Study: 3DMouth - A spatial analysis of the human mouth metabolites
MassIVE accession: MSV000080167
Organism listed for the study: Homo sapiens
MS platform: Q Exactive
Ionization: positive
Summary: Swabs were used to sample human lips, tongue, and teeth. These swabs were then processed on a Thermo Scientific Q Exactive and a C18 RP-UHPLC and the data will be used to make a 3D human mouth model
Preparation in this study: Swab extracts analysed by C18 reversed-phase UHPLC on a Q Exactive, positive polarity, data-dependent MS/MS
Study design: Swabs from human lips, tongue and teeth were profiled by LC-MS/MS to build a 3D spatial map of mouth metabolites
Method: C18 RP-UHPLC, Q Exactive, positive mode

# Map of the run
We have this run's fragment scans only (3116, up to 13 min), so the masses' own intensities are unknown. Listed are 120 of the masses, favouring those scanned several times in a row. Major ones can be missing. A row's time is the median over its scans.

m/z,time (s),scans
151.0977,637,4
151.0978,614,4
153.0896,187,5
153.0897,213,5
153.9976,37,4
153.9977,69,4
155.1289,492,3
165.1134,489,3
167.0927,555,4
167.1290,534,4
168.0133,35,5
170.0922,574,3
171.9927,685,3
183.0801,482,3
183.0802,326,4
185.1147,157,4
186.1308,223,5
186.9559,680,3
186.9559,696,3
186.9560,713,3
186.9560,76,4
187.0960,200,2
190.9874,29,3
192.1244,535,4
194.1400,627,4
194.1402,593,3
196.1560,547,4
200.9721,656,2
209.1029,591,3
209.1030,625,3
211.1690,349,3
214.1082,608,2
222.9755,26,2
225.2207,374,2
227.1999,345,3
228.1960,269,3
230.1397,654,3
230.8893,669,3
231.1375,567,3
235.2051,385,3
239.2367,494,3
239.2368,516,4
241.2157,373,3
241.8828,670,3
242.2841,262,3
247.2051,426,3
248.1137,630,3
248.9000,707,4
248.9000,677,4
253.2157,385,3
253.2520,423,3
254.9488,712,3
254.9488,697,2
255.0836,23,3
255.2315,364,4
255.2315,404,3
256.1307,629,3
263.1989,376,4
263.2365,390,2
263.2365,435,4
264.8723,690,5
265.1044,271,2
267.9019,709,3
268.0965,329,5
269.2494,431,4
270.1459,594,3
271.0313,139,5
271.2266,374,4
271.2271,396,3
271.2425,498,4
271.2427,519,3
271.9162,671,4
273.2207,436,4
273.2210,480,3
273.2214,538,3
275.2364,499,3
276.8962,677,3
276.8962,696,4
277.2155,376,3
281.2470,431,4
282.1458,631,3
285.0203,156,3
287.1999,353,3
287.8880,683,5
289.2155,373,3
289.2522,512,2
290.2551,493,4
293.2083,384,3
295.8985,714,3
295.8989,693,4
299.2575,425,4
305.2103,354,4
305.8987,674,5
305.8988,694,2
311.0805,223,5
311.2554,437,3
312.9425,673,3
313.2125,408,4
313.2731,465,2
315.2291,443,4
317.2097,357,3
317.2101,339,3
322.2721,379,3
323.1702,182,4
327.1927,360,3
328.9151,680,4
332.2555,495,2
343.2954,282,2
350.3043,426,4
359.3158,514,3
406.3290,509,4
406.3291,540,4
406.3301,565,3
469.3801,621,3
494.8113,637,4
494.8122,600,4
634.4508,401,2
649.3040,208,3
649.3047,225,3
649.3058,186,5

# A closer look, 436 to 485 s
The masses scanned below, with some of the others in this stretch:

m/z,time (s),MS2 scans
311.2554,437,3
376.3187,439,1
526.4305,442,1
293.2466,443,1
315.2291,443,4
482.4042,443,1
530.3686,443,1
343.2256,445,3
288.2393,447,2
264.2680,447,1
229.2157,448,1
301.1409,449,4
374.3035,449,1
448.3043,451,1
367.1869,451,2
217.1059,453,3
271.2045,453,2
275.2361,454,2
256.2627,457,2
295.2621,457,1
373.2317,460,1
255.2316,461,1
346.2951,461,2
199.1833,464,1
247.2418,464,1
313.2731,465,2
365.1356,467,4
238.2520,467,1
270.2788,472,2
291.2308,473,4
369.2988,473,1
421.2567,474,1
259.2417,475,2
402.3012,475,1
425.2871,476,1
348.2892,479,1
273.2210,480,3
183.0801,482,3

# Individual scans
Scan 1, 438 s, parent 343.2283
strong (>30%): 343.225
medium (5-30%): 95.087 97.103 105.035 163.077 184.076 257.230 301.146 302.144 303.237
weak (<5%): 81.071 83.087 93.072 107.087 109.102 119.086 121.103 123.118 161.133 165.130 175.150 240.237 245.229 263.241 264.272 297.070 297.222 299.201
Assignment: Mass differences fit C3H2O3 to 257.230. Fragments with one fitting formula: 161.133 C12H17+, 123.118 C9H15+, 119.086 C9H11+, 109.102 C8H13+, 107.087 C8H11+. Formula: undetermined. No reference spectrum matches.

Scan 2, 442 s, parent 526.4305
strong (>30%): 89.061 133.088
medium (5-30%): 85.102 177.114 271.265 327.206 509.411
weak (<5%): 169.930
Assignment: Composition C27H60NO8+; not identified further. This scan alone may not settle the call.

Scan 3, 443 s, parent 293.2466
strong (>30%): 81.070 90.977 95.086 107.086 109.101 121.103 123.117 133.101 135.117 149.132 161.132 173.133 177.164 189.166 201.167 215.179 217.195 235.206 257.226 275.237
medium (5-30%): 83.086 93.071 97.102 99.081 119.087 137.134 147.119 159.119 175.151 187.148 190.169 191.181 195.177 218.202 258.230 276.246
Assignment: Mass differences fit H2O to 275.237. Fragments with one fitting formula: 135.117 C10H15+, 133.101 C10H13+, 123.117 C9H15+, 109.101 C8H13+, 107.086 C8H11+, 99.081 C6H11O+, 97.102 C7H13+, 95.086 C7H11+, 93.071 C7H9+, 83.086 C6H11+, 81.070 C6H9+. Formula: undetermined. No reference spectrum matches.

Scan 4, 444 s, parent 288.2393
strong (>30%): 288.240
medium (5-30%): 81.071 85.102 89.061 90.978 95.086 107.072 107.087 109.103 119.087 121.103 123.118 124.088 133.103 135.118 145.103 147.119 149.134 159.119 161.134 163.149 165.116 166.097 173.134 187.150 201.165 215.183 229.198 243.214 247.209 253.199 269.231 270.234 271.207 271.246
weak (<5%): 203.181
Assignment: Formula: undetermined. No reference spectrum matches.

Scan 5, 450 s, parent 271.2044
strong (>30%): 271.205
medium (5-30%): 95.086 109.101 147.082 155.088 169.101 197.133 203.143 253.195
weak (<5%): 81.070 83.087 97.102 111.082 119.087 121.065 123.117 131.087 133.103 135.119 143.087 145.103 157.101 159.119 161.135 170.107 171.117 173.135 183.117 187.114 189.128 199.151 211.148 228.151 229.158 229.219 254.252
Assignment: Mass differences fit H2O to 253.195, C3H6 to 229.158, C5H8 to 203.143. Fragments with one fitting formula: 171.117 C13H15+, 123.117 C9H15+, 109.101 C8H13+, 95.086 C7H11+, 81.070 C6H9+. Formula: undetermined. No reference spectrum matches.

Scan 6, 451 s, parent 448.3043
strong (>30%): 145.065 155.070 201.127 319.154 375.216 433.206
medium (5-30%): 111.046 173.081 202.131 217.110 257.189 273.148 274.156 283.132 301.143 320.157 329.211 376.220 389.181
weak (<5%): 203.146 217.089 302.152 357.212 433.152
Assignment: Ion formula probably C26H42NO5+. This scan alone may not settle the call.

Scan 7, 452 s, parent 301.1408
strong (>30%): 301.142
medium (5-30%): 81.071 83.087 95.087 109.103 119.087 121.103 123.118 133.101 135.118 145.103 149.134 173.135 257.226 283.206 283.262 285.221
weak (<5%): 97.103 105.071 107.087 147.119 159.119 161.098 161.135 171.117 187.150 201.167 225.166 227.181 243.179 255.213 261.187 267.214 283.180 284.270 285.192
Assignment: Composition C16H22NaO4+; not identified further. Another ion of the same compound would help confirm this.

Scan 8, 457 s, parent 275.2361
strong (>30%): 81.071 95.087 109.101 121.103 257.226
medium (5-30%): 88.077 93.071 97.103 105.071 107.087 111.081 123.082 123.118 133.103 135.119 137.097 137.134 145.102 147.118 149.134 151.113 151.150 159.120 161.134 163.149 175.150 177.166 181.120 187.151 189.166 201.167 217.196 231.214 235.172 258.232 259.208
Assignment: Fragments with one fitting formula: 163.149 C12H19+, 151.113 C10H15O+, 137.097 C9H13O+, 123.118 C9H15+, 111.081 C7H11O+, 109.101 C8H13+, 105.071 C8H9+. Formula: undetermined. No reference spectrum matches.

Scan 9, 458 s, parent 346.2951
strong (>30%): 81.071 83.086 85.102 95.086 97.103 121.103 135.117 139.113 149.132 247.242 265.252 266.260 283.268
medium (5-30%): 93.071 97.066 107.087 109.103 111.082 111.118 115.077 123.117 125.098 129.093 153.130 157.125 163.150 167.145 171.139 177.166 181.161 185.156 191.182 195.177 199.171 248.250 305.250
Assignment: Ion formula probably C19H40NO4+. Another ion of the same compound would help confirm this.

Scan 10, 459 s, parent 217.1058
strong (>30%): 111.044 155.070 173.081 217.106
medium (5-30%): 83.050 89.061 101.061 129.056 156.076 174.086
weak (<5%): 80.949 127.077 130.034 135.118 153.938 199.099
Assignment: Ion formula probably C9H14N4NaO+. This scan alone may not settle the call.

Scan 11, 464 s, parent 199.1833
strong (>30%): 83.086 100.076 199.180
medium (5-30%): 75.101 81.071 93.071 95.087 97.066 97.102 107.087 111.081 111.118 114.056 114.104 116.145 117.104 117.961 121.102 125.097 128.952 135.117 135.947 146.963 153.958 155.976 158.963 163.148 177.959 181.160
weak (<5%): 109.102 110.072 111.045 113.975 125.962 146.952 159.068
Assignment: Fragments with one fitting formula: 125.097 C8H13O+, 111.081 C7H11O+, 109.102 C8H13+. Formula: undetermined. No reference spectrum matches.

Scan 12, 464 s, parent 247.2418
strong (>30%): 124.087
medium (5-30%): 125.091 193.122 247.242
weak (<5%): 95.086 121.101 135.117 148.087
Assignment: Composition C18H31+; not identified further. This scan alone may not settle the call. Some main peaks are unassigned, so the spectrum may be mixed.

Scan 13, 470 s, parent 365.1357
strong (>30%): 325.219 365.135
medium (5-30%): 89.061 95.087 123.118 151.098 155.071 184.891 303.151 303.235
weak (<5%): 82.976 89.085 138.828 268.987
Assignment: Fragments with one fitting formula: 155.071 C8H11O3+, 123.118 C9H15+, 95.087 C7H11+. Formula: undetermined. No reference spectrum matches.

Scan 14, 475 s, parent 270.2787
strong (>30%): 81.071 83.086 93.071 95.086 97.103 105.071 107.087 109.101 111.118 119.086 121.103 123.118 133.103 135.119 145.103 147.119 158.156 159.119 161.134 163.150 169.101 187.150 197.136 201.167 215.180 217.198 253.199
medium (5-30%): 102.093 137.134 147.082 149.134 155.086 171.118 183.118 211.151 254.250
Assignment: Fragments with one fitting formula: 83.086 C6H11+. Formula: undetermined. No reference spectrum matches.

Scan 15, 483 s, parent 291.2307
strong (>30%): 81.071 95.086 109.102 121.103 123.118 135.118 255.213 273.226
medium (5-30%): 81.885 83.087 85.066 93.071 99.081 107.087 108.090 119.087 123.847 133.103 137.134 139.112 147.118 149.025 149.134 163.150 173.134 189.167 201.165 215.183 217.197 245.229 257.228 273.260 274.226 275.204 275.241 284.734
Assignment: Fragments with one fitting formula: 139.112 C9H15O+, 137.134 C10H17+, 135.118 C10H15+, 109.102 C8H13+, 99.081 C6H11O+, 95.086 C7H11+. Formula: undetermined. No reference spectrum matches.

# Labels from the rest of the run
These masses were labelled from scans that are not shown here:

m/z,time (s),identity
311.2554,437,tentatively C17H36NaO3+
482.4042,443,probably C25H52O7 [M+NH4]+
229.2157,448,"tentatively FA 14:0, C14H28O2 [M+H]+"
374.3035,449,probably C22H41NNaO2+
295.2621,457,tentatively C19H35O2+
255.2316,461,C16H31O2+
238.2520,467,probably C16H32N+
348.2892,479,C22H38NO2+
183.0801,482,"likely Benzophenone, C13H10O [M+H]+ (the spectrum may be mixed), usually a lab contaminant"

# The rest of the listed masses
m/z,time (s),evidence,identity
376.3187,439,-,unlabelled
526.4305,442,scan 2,probably C27H60NO8+
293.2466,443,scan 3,unlabelled
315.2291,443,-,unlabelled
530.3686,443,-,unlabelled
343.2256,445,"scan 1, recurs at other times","unlabelled (perhaps background, or a peak's tail)"
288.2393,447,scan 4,unlabelled
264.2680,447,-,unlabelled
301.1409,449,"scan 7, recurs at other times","probably C16H22NaO4+ (perhaps background, or a peak's tail)"
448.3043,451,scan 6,tentatively C26H42NO5+
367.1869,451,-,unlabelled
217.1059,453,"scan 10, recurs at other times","tentatively C9H14N4NaO+ (perhaps background, or a peak's tail)"
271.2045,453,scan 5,unlabelled
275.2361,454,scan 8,unlabelled
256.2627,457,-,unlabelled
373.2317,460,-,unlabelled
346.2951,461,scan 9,tentatively C19H40NO4+
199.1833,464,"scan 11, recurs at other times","unlabelled (perhaps background, or a peak's tail)"
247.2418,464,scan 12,probably C18H31+ (the spectrum may be mixed)
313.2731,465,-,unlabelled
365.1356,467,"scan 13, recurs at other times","unlabelled (perhaps background, or a peak's tail)"
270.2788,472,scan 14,unlabelled
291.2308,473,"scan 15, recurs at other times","unlabelled (perhaps background, or a peak's tail)"
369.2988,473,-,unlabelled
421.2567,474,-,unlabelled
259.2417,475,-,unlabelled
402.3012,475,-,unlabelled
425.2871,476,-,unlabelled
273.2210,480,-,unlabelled